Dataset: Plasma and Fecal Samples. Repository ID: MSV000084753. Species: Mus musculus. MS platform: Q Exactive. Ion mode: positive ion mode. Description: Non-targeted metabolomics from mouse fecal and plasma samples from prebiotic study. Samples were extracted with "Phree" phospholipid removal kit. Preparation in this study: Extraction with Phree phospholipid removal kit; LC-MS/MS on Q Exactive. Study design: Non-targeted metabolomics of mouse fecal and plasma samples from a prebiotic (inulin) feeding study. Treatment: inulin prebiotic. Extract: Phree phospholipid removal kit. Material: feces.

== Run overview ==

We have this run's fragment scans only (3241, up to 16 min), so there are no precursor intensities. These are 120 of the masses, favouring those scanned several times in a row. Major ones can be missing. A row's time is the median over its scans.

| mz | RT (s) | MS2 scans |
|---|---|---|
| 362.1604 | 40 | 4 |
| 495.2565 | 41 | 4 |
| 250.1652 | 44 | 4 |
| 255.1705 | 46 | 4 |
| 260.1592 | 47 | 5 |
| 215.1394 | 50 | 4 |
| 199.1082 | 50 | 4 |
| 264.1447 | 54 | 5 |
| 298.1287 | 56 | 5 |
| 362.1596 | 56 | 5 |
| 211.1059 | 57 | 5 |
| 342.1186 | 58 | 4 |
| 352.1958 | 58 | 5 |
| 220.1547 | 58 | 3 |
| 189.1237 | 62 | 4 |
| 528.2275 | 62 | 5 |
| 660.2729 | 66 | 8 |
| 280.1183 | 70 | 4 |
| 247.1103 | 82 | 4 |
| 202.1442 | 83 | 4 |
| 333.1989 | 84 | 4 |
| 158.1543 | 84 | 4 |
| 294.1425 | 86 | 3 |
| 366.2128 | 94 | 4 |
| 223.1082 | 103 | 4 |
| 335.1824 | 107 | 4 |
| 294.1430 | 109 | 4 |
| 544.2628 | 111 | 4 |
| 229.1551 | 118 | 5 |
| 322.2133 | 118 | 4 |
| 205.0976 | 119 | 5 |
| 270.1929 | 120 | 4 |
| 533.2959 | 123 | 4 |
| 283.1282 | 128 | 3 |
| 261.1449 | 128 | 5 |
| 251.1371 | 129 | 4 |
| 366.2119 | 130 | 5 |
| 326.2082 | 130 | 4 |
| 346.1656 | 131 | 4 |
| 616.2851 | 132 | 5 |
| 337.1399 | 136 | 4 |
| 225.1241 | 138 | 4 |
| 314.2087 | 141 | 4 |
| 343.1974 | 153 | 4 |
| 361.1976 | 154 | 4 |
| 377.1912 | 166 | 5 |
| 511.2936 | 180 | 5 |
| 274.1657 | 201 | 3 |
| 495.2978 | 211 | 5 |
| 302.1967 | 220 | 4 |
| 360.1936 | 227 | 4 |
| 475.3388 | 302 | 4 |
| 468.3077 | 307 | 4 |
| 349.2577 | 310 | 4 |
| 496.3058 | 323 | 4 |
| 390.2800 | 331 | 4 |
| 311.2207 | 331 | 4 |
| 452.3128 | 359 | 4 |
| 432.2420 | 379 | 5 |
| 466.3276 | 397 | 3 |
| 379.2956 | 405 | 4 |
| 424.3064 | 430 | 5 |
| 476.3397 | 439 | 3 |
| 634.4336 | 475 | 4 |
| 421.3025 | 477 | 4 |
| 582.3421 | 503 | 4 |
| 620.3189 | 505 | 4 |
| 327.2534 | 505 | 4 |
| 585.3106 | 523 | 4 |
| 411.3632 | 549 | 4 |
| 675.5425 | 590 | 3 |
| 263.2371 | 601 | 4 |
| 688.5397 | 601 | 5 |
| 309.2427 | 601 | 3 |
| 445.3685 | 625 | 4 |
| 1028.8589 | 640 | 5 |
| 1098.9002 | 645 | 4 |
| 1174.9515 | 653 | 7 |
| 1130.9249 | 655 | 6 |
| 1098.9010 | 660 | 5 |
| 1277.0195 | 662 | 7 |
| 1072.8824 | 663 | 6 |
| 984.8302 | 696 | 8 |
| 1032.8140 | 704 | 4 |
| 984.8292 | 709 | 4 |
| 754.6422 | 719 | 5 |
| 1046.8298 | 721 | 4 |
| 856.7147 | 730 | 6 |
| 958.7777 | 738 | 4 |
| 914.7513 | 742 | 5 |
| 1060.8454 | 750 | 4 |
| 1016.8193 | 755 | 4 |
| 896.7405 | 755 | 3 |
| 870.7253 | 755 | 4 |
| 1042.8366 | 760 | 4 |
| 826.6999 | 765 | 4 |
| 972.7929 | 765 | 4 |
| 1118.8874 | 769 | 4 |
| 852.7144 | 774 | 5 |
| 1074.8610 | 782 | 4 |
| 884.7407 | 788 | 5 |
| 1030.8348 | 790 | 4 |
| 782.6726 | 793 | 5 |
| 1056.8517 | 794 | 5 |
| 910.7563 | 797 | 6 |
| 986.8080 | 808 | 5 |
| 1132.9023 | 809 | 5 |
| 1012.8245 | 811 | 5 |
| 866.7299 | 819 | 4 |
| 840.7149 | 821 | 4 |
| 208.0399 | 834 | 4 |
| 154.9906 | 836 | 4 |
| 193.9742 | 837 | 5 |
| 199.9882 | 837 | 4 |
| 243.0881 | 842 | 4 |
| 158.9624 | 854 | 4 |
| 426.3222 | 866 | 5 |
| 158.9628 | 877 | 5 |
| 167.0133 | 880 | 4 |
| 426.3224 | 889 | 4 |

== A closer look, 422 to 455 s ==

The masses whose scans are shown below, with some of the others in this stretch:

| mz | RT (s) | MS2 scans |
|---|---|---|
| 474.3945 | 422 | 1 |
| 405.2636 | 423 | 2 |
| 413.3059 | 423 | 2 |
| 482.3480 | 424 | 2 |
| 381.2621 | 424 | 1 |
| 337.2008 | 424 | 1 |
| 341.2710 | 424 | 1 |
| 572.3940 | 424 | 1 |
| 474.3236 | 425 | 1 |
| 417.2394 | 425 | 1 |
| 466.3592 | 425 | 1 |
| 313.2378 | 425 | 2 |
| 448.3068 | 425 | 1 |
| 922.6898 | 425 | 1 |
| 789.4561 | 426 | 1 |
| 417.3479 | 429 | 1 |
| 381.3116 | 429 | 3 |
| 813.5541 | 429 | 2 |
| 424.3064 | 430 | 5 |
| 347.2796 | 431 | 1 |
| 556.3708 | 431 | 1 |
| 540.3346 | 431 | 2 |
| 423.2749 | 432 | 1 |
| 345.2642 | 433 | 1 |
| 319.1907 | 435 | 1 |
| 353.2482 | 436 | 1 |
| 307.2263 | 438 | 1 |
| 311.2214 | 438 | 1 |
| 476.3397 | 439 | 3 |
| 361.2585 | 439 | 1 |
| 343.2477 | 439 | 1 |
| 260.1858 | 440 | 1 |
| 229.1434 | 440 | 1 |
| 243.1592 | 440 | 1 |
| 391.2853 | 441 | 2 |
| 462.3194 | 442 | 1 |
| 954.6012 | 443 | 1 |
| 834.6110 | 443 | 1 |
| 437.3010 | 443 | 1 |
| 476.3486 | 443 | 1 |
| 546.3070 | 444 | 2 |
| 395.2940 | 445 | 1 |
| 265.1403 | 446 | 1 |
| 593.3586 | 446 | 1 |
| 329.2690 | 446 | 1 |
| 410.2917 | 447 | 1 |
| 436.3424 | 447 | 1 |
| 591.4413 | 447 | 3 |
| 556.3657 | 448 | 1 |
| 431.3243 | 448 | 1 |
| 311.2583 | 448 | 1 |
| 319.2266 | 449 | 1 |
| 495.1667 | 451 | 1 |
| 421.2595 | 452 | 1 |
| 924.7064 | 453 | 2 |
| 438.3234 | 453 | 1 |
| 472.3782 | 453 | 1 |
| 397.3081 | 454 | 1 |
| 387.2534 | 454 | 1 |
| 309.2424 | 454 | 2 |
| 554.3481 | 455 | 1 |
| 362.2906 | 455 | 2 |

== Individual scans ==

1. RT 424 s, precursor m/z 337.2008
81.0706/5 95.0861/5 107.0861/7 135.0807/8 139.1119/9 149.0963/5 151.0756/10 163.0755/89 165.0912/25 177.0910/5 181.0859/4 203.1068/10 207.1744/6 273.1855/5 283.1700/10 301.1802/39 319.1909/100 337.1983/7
Ion C19H29O5+, likely [M+H]+ of C19H28O5; structure open.
Assigned peaks: 81.0706 C6H9+ | 95.0861 C7H11+ | 107.0861 C8H11+ | 135.0807 C9H11O+ | 139.1119 C9H15O+ loss of C10H14O4 | 149.0963 C10H13O+ loss of C9H16O4 | 151.0756 C9H11O2+ loss of C10H18O3 | 163.0755 C10H11O2+ loss of C9H18O3 | 165.0912 C10H13O2+ loss of C9H16O3 | 177.0910 C11H13O2+ loss of C8H16O3 | 181.0859 C10H13O3+ loss of C9H16O2 | 203.1068 C13H15O2+ loss of C6H14O3 | 207.1744 C14H23O+ loss of C5H6O4 | 273.1855 C18H25O2+ loss of CH2O2 + H2O | 283.1700 C19H23O2+ loss of 3 H2O | 301.1802 C19H25O3+ loss of 2 H2O | 319.1909 C19H27O4+ loss of H2O | 337.1983 C19H29O5+ (precursor)

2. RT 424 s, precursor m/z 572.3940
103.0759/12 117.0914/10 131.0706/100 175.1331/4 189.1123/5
Tentative formulas, best first: C34H54NO6+, score 0.74; C27H59NO9P+, score 0.14. Under C34H54NO6+: assigned product ions: 189.1123 C9H17O4+, 175.1331 C9H19O3+, 131.0706 C6H11O3+, 117.0914 C6H13O2+, 103.0759 C5H11O2+. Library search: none.

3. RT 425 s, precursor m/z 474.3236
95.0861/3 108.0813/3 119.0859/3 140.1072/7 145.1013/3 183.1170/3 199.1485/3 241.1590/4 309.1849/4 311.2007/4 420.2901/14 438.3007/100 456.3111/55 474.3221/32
The ion is C28H44NO5+.
Assigned peaks: 140.1072 C8H14NO+ | 311.2007 C21H27O2+ loss of C7H17NO3 | 420.2901 C28H38NO2+ loss of 3 H2O | 438.3007 C28H40NO3+ loss of 2 H2O | 456.3111 C28H42NO4+ loss of H2O | 474.3221 C28H44NO5+ (precursor)

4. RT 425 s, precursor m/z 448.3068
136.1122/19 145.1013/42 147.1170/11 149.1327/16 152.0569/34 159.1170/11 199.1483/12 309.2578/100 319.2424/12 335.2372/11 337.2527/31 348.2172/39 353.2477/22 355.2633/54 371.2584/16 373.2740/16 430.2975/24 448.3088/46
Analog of 12-Ketolithocholic acid (CC(CCC(=O)O)C1CCC2C3CCC4CC(O)CCC4(C)C3CC(=O)C12C); mass difference +57.0215, +C2H3NO. So [M+H]+ of C26H41NO5. Treat the relationship as a lead only.
Assigned peaks: 145.1013 C11H13+ | 147.1170 C11H15+ | 149.1327 C11H17+ | 159.1170 C12H15+ | 199.1483 C15H19+ | 309.2578 C23H33+ loss of C3H9NO5 | 319.2424 C24H31+ | 337.2527 C24H33O+ | 355.2633 C24H35O2+ loss of C2H7NO3 | 373.2740 C24H37O3+ loss of C2H5NO2 | 430.2975 C26H40NO4+ loss of H2O | 448.3088 C26H42NO5+ (precursor)

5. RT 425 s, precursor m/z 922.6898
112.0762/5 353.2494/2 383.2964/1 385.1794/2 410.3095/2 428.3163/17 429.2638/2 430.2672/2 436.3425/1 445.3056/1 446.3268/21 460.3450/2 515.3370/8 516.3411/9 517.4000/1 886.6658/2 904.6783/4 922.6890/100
Neutral losses: H2O to 904.6783. Small ions: 112.0762 C6H10NO+. No formula scored well. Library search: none.

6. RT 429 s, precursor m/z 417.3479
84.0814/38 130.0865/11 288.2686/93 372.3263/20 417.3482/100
Formula C26H44N2O2 ([M+H]+), rings plus double bonds: 6. No structure assigned.
Assigned peaks: 84.0814 C5H10N+ | 130.0865 C6H12NO2+ | 288.2686 C20H34N+ loss of C6H11NO2 | 372.3263 C25H42NO+ loss of CH3NO | 417.3482 C26H45N2O2+ (precursor)

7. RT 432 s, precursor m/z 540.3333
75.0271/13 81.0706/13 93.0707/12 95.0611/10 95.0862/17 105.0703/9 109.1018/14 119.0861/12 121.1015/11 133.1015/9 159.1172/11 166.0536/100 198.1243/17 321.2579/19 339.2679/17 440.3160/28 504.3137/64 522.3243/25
Ion C29H50NO6S+, likely [M+H]+ of C29H49NO6S; structure open. Likely class: Steroids and steroid derivatives.
Ranked candidates for C29H49NO6S [M+H]+: CC(CCC(=O)NC(CCS(C)=O)C(=O)O)C1CCC2C3CCC4CC(O)CCC4(C)C3CC(O)C12C (in silico): 0.15 | something else: 0.85
Assigned peaks: 75.0271 C3H7S+ | 81.0706 C6H9+ | 93.0707 C7H9+ | 95.0862 C7H11+ | 105.0703 C8H9+ | 109.1018 C8H13+ | 119.0861 C9H11+ | 121.1015 C9H13+ | 133.1015 C10H13+ | 159.1172 C12H15+ | 166.0536 C5H12NO3S+ | 339.2679 C24H35O+ | 440.3160 C28H42NO3+ | 504.3137 C29H46NO4S+ loss of 2 H2O | 522.3243 C29H48NO5S+ loss of H2O

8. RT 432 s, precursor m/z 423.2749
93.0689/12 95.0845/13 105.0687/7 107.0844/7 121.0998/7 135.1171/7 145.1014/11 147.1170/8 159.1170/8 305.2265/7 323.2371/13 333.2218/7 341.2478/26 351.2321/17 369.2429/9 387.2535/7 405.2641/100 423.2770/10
Ion C24H39O6+, likely [M+H]+ of C24H38O6; structure open.
Assigned peaks: 135.1171 C10H15+ | 145.1014 C11H13+ | 147.1170 C11H15+ | 159.1170 C12H15+ | 305.2265 C23H29+ | 323.2371 C23H31O+ | 333.2218 C24H29O+ | 341.2478 C23H33O2+ | 351.2321 C24H31O2+ | 369.2429 C24H33O3+ loss of 3 H2O | 387.2535 C24H35O4+ loss of 2 H2O | 405.2641 C24H37O5+ loss of H2O | 423.2770 C24H39O6+ (precursor)

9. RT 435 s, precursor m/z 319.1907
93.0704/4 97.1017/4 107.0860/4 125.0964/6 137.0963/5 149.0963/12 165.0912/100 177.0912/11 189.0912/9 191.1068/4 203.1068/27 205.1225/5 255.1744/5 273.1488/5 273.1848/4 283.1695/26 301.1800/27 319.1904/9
The ion is C19H27O4+.
Assigned peaks: 93.0704 C7H9+ | 125.0964 C8H13O+ loss of C11H14O3 | 137.0963 C9H13O+ loss of C10H14O3 | 149.0963 C10H13O+ loss of C9H14O3 | 165.0912 C10H13O2+ loss of C9H14O2 | 177.0912 C11H13O2+ loss of C8H14O2 | 189.0912 C12H13O2+ loss of C7H14O2 | 191.1068 C12H15O2+ loss of C7H12O2 | 203.1068 C13H15O2+ loss of C6H12O2 | 205.1225 C13H17O2+ loss of C6H10O2 | 255.1744 C18H23O+ loss of CH2O2 + H2O | 273.1488 C17H21O3+ loss of C2H6O | 273.1848 C18H25O2+ loss of CH2O2 | 283.1695 C19H23O2+ loss of 2 H2O | 301.1800 C19H25O3+ loss of H2O | 319.1904 C19H27O4+ (precursor)

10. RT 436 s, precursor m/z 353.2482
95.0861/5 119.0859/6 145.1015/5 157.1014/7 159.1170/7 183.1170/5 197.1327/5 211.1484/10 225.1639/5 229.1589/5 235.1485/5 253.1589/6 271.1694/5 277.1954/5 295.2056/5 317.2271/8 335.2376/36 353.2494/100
The ion is C24H33O2+. May be an in-source fragment.
Assigned peaks: 95.0861 C7H11+ | 119.0859 C9H11+ | 145.1015 C11H13+ | 157.1014 C12H13+ loss of C12H20O2 | 159.1170 C12H15+ loss of C12H18O2 | 183.1170 C14H15+ loss of C10H18O2 | 197.1327 C15H17+ loss of C9H16O2 | 211.1484 C16H19+ loss of C8H14O2 | 225.1639 C17H21+ loss of C7H12O2 | 229.1589 C16H21O+ loss of C8H12O | 235.1485 C18H19+ loss of C6H14O2 | 253.1589 C18H21O+ loss of C6H12O | 271.1694 C18H23O2+ loss of C6H10 | 277.1954 C21H25+ loss of C3H8O2 | 295.2056 C21H27O+ loss of C3H6O | 317.2271 C24H29+ loss of 2 H2O | 335.2376 C24H31O+ loss of H2O | 353.2494 C24H33O2+ (precursor)

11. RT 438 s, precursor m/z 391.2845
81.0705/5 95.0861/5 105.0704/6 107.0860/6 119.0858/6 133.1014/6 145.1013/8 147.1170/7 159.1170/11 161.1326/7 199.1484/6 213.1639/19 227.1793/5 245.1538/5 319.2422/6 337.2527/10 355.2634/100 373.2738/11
[M+H-H2O]+ of cholic acid (C24H40O5); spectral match. CC(CCC(=O)O)C1CCC2C3C(O)CC4CC(O)CCC4(C)C3CC(O)C12C.
Assigned peaks: 81.0705 C6H9+ | 95.0861 C7H11+ | 105.0704 C8H9+ | 107.0860 C8H11+ | 119.0858 C9H11+ | 133.1014 C10H13+ | 145.1013 C11H13+ | 147.1170 C11H15+ | 159.1170 C12H15+ | 161.1326 C12H17+ | 199.1484 C15H19+ loss of C9H20O4 | 213.1639 C16H21+ loss of C8H18O4 | 227.1793 C17H23+ loss of C7H16O4 | 245.1538 C16H21O2+ loss of C8H18O2 | 319.2422 C24H31+ | 337.2527 C24H33O+ loss of 3 H2O | 355.2634 C24H35O2+ loss of 2 H2O | 373.2738 C24H37O3+ loss of H2O

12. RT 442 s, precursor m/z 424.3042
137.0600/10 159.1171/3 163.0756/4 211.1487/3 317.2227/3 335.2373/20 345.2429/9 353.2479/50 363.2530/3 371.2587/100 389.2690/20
Likely 3-Dehydrocholic acid, CC(CCC(=O)O)C1CCC2C3C(O)CC4CC(=O)CCC4(C)C3CC(O)C12C or a close isomer (C24H38O5, [M+NH4]+). Likely class: Steroids and steroid derivatives. A better scan would help confirm this.
Ranked candidates for C24H38O5 [M+NH4]+: 3-Dehydrocholic acid, CC(CCC(=O)O)C1CCC2C3C(O)CC4CC(=O)CCC4(C)C3CC(O)C12C: 0.43 | 6alpha,7alpha-Dihydroxy-3-oxo-5beta-cholan-24-oic Acid, CC(CCC(=O)O)C1CCC2C3C(O)C(O)C4CC(=O)CCC4(C)C3CCC12C: 0.05 | 6beta,12alpha-Dihydroxy-3-oxo-5beta-cholan-24-oic Acid, CC(CCC(=O)O)C1CCC2C3CC(O)C4CC(=O)CCC4(C)C3CC(O)C12C: 0.04 | CC(CCC(=O)O)C1CCC2C3CCC4CC(O)CC(=O)C4(C)C3CC(O)C12C: 0.04 | something else: 0.44
Assigned peaks: 137.0600 C8H9O2+ | 163.0756 C10H11O2+ | 335.2373 C24H31O+ | 345.2429 C22H33O3+ | 353.2479 C24H33O2+ | 371.2587 C24H35O3+ loss of 2 H2O + NH3 | 389.2690 C24H37O4+ loss of H2O + NH3

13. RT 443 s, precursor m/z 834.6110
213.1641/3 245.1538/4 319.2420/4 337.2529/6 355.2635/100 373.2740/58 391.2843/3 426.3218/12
The ion is C48H84NO10+.
Assigned peaks: 319.2420 C24H31+ | 337.2529 C24H33O+ | 355.2635 C24H35O2+ | 373.2740 C24H37O3+ | 426.3218 C24H44NO5+

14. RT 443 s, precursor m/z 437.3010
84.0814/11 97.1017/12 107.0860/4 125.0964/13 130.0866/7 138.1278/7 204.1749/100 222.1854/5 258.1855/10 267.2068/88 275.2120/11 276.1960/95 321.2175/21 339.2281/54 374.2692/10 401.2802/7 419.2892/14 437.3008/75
Tentative composition C24H41N2O5+.
Assigned peaks: 84.0814 C5H10N+ | 97.1017 C7H13+ | 107.0860 C8H11+ | 125.0964 C8H13O+ | 130.0866 C6H12NO2+ | 138.1278 C9H16N+ | 204.1749 C14H22N+ | 222.1854 C14H24NO+ | 258.1855 C17H24NO+ loss of C7H17NO4 | 267.2068 C15H27N2O2+ loss of C9H14O3 | 275.2120 C17H27N2O+ loss of C7H14O4 | 276.1960 C17H26NO2+ loss of C7H15NO3 | 321.2175 C18H29N2O3+ loss of C6H12O2 | 339.2281 C18H31N2O4+ loss of C6H10O | 374.2692 C23H36NO3+ loss of CH5NO2 | 401.2802 C24H37N2O3+ loss of 2 H2O | 437.3008 C24H41N2O5+ (precursor)

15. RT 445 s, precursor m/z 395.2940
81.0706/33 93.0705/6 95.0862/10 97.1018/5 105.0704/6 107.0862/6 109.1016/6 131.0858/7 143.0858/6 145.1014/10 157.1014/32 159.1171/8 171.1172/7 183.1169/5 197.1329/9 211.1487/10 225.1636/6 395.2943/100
The ion is C27H39O2+.
Assigned peaks: 81.0706 C6H9+ | 93.0705 C7H9+ | 95.0862 C7H11+ | 97.1018 C7H13+ | 105.0704 C8H9+ | 107.0862 C8H11+ | 109.1016 C8H13+ | 131.0858 C10H11+ | 143.0858 C11H11+ | 145.1014 C11H13+ | 157.1014 C12H13+ | 159.1171 C12H15+ | 171.1172 C13H15+ | 183.1169 C14H15+ | 197.1329 C15H17+ loss of C12H22O2 | 211.1487 C16H19+ loss of C11H20O2 | 225.1636 C17H21+ loss of C10H18O2 | 395.2943 C27H39O2+ (precursor)

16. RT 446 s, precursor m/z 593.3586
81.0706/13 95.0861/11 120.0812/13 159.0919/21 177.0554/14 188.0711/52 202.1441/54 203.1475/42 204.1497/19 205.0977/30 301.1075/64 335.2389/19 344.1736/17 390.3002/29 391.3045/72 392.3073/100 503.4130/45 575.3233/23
Tentative composition C35H49N2O6+.
Assigned peaks: 81.0706 C6H9+ | 95.0861 C7H11+ | 120.0812 C8H10N+ | 159.0919 C10H11N2+ | 177.0554 C10H9O3+ | 188.0711 C11H10NO2+ | 202.1441 C10H20NO3+ | 205.0977 C11H13N2O2+ | 301.1075 C17H17O5+ | 335.2389 C24H31O+ | 344.1736 C19H24N2O4+• | 390.3002 C24H40NO3+ | 392.3073 C28H40O+• | 575.3233 C35H45NO6+•

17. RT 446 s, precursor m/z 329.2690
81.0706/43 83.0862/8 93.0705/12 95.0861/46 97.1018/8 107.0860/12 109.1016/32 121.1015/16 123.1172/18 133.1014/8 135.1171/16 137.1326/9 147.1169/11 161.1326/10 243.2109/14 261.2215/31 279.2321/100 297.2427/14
Tentatively the lipid FA 18:1;O2 methyl ester (C19H36O4, [M+H]+).
Assigned peaks: 81.0706 C6H9+ | 83.0862 C6H11+ | 93.0705 C7H9+ | 95.0861 C7H11+ | 97.1018 C7H13+ | 107.0860 C8H11+ | 109.1016 C8H13+ | 121.1015 C9H13+ | 123.1172 C9H15+ | 133.1014 C10H13+ | 135.1171 C10H15+ | 137.1326 C10H17+ loss of C9H20O4 | 147.1169 C11H15+ | 161.1326 C12H17+ | 243.2109 C18H27+ | 261.2215 C18H29O+ | 279.2321 C18H31O2+ | 297.2427 C18H33O3+ loss of CH4O

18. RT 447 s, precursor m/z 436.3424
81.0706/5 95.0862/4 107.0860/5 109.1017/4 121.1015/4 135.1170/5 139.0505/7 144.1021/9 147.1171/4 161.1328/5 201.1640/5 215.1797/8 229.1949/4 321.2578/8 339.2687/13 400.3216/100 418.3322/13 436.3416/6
Ion C26H46NO4+, likely [M+H]+ of C26H45NO4; structure open. Likely class: Steroids and steroid derivatives.
Ranked candidates for C26H45NO4 [M+H]+: CC(CCC(=O)OCCN)C1CCC2C3CCC4CC(O)CCC4(C)C3CC(O)C12C (in silico): 0.21 | something else: 0.79
Assigned peaks: 81.0706 C6H9+ | 107.0860 C8H11+ | 135.1170 C10H15+ | 144.1021 C7H14NO2+ | 147.1171 C11H15+ | 161.1328 C12H17+ | 201.1640 C15H21+ | 215.1797 C16H23+ | 321.2578 C24H33+ | 339.2687 C24H35O+ | 400.3216 C26H42NO2+ loss of 2 H2O | 418.3322 C26H44NO3+ loss of H2O | 436.3416 C26H46NO4+ (precursor)

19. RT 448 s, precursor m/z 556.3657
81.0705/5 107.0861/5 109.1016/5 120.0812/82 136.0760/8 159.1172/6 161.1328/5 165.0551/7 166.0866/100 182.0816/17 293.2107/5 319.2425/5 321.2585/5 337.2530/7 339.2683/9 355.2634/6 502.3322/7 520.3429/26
Ion C33H50NO6+, likely [M+H]+ of C33H49NO6; structure open. Likely class: Steroids and steroid derivatives.
Ranked candidates for C33H49NO6 [M+H]+: Tyr-HDCA, CC(CCC(=O)NC(Cc1ccc(O)cc1)C(=O)O)C1CCC2C3CC(O)C4CC(O)CCC4(C)C3CCC12C (in silico): 0.18 | Tyr-DCA, CC(CCC(=O)NC(Cc1ccc(O)cc1)C(=O)O)C1CCC2C3CCC4CC(O)CCC4(C)C3CC(O)C12C: 0.03 | something else: 0.79
Assigned peaks: 81.0705 C6H9+ | 107.0861 C8H11+ | 109.1016 C8H13+ | 120.0812 C8H10N+ | 136.0760 C8H10NO+ | 159.1172 C12H15+ | 161.1328 C12H17+ | 165.0551 C9H9O3+ | 166.0866 C9H12NO2+ | 182.0816 C9H12NO3+ | 293.2107 C18H29O3+ | 319.2425 C24H31+ | 321.2585 C24H33+ | 337.2530 C24H33O+ | 339.2683 C24H35O+ | 355.2634 C24H35O2+ | 502.3322 C33H44NO3+ loss of 3 H2O | 520.3429 C33H46NO4+ loss of 2 H2O

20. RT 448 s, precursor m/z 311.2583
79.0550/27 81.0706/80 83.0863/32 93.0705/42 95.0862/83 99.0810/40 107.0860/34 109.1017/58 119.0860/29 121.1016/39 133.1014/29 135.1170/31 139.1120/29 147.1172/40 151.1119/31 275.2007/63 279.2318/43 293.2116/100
The ion is C19H35O3+.
Assigned peaks: 79.0550 C6H7+ | 81.0706 C6H9+ | 83.0863 C6H11+ | 93.0705 C7H9+ | 95.0862 C7H11+ | 99.0810 C6H11O+ | 107.0860 C8H11+ | 109.1017 C8H13+ | 119.0860 C9H11+ | 121.1016 C9H13+ loss of C10H22O3 | 133.1014 C10H13+ | 135.1170 C10H15+ loss of C9H20O3 | 139.1120 C9H15O+ loss of C10H20O2 | 147.1172 C11H15+ | 151.1119 C10H15O+ loss of C9H20O2 | 279.2318 C18H31O2+ loss of CH4O

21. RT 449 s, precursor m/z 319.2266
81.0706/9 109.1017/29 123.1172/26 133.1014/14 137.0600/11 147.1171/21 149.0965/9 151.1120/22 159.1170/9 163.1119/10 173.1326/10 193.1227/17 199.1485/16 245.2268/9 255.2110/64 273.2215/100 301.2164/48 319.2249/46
The ion is C20H31O3+. Likely class: Prenol lipids.
Assigned peaks: 81.0706 C6H9+ | 109.1017 C8H13+ | 123.1172 C9H15+ loss of C11H16O3 | 133.1014 C10H13+ loss of C10H18O3 | 137.0600 C8H9O2+ loss of C12H22O | 147.1171 C11H15+ loss of C9H16O3 | 149.0965 C10H13O+ loss of C10H18O2 | 151.1120 C10H15O+ loss of C10H16O2 | 159.1170 C12H15+ loss of C8H16O3 | 163.1119 C11H15O+ loss of C9H16O2 | 173.1326 C13H17+ loss of C7H14O3 | 193.1227 C12H17O2+ loss of C8H14O | 199.1485 C15H19+ loss of C5H12O3 | 245.2268 C18H29+ loss of C2H2O3 | 255.2110 C19H27+ loss of CH2O2 + H2O | 273.2215 C19H29O+ loss of CH2O2 | 301.2164 C20H29O2+ loss of H2O | 319.2249 C20H31O3+ (precursor)

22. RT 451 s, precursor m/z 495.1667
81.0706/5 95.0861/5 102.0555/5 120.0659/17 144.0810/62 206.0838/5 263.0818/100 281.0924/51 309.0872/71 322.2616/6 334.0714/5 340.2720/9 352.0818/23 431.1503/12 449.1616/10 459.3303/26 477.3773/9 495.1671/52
Ion C28H23N4O5+, likely [M+H]+ of C28H22N4O5; structure open.
Ranked candidates for C28H22N4O5 [M+H]+: O=C(NC(Cc1c[nH]c2ccccc12)C(=O)O)c1cc2c([nH]c3ccccc32)c(-c2ccc(CO)o2)n1 (in silico): 0.19 | something else: 0.81
Assigned peaks: 81.0706 C6H9+ | 95.0861 C7H11+ | 102.0555 C4H8NO2+ | 120.0659 C4H10NO3+ | 144.0810 C10H10N+ | 263.0818 C16H11N2O2+ | 281.0924 C16H13N2O3+ | 309.0872 C17H13N2O4+ loss of C11H10N2O | 334.0714 C19H12NO5+ loss of C9H11N3 | 352.0818 C17H12N4O5+• | 431.1503 C27H19N4O2+ loss of CH2O2 + H2O | 449.1616 C27H21N4O3+ loss of CH2O2 | 495.1671 C28H23N4O5+ (precursor)

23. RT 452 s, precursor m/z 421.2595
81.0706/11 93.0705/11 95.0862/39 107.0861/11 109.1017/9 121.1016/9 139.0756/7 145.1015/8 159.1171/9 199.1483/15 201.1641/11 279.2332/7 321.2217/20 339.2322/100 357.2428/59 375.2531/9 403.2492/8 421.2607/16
Ion C24H37O6+, likely [M+H]+ of C24H36O6; structure open. Likely class: Steroids and steroid derivatives.
Assigned peaks: 81.0706 C6H9+ | 93.0705 C7H9+ | 95.0862 C7H11+ | 107.0861 C8H11+ | 109.1017 C8H13+ | 121.1016 C9H13+ | 139.0756 C8H11O2+ | 145.1015 C11H13+ | 159.1171 C12H15+ | 199.1483 C15H19+ | 201.1641 C15H21+ | 279.2332 C18H31O2+ loss of C6H6O4 | 321.2217 C23H29O+ | 339.2322 C23H31O2+ | 357.2428 C23H33O3+ loss of CH2O2 + H2O | 375.2531 C23H35O4+ loss of CH2O2 | 403.2492 C24H35O5+ loss of H2O | 421.2607 C24H37O6+ (precursor)

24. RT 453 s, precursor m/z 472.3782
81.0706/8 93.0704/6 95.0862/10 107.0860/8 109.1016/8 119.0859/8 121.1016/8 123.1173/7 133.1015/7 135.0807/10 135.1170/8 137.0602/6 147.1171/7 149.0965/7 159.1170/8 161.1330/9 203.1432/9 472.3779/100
The ion is C30H50NO3+.
Assigned peaks: 81.0706 C6H9+ | 93.0704 C7H9+ | 95.0862 C7H11+ | 107.0860 C8H11+ | 109.1016 C8H13+ | 119.0859 C9H11+ | 121.1016 C9H13+ | 123.1173 C9H15+ | 133.1015 C10H13+ | 135.0807 C9H11O+ | 135.1170 C10H15+ | 137.0602 C8H9O2+ | 147.1171 C11H15+ | 149.0965 C10H13O+ | 159.1170 C12H15+ | 161.1330 C12H17+ | 203.1432 C14H19O+ | 472.3779 C30H50NO3+ (precursor)

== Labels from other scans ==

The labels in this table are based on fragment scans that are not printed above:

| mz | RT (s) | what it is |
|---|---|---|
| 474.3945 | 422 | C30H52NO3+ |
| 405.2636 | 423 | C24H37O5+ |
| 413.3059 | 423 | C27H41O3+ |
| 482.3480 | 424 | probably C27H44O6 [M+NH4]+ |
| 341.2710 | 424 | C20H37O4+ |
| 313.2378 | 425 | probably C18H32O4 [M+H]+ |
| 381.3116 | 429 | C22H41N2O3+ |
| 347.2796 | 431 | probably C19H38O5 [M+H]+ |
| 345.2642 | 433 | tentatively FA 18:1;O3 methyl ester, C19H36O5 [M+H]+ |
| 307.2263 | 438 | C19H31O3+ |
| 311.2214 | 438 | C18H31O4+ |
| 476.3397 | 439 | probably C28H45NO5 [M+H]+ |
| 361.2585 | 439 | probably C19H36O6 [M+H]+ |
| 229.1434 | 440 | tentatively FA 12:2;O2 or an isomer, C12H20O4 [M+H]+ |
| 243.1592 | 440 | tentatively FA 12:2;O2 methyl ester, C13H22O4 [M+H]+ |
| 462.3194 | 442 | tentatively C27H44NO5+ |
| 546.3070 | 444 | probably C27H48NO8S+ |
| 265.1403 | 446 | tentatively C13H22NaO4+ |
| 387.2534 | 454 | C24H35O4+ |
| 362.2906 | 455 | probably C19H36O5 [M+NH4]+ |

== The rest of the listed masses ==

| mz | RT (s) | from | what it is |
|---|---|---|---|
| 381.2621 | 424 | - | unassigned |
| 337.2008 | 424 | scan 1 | probably C19H28O5 [M+H]+ |
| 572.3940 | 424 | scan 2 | unassigned |
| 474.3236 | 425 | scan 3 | C28H44NO5+ |
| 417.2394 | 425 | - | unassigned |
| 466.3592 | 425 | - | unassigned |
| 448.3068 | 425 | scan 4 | probably C26H41NO5 [M+H]+ |
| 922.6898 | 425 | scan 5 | unassigned |
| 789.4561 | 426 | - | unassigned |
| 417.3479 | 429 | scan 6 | probably C26H44N2O2 [M+H]+ |
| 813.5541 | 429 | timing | probably [2M+H]+ of the molecule that gives 424.3064 (likely 3-Dehydrocholic acid or an isomer) |
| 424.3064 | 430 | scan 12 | likely 3-Dehydrocholic acid or an isomer, C24H38O5 [M+NH4]+ |
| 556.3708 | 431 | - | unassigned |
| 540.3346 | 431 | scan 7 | probably C29H49NO6S [M+H]+ |
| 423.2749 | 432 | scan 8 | probably C24H38O6 [M+H]+ |
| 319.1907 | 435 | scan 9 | C19H27O4+ |
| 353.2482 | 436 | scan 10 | C24H33O2+ |
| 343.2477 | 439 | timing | probably [M+H-H2O]+ of the molecule that gives 361.2585 (C19H36O6) |
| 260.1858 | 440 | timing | probably [M+NH4]+ of the molecule that gives 243.1592 (tentatively FA 12:2;O2 methyl ester) |
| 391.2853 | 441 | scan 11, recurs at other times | putatively cholic acid, C24H40O5 [M+H-H2O]+ (perhaps background, or a peak's tail) |
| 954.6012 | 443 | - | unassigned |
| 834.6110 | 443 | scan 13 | C48H84NO10+ |
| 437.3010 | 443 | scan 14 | tentatively C24H41N2O5+ |
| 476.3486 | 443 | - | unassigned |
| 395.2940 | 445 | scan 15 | C27H39O2+ |
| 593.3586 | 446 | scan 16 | tentatively C35H49N2O6+ |
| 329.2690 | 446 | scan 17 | tentatively FA 18:1;O2 methyl ester, C19H36O4 [M+H]+ |
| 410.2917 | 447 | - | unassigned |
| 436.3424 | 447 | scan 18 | probably C26H45NO4 [M+H]+ |
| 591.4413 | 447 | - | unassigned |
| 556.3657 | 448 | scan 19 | probably C33H49NO6 [M+H]+ |
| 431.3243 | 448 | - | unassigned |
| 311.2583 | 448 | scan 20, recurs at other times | C19H35O3+ (perhaps background, or a peak's tail) |
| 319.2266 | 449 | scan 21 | C20H31O3+ |
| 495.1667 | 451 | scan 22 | probably C28H22N4O5 [M+H]+ |
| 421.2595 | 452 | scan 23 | probably C24H36O6 [M+H]+ |
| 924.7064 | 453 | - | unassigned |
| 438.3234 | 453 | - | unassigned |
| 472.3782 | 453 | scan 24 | C30H50NO3+ |
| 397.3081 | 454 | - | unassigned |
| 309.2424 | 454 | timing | probably [M+H-2H2O]+ of the molecule that gives 362.2906 (C19H36O5) |
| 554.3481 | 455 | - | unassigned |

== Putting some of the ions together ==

- At 430 s, 2 masses probably come from one molecule, likely 3-Dehydrocholic acid or an isomer (C24H38O5): 424.3064 [M+NH4]+ and 813.5541 [2M+H]+.
- At 439 s, 2 masses probably come from one molecule, C19H36O6: 361.2585 [M+H]+ and 343.2477 [M+H-H2O]+.
- At 440 s, 2 masses probably come from one molecule, tentatively FA 12:2;O2 methyl ester (C13H22O4): 243.1592 [M+H]+ and 260.1858 [M+NH4]+.
- At 455 s, 2 masses probably come from one molecule, C19H36O5: 362.2906 [M+NH4]+ and 309.2424 [M+H-2H2O]+.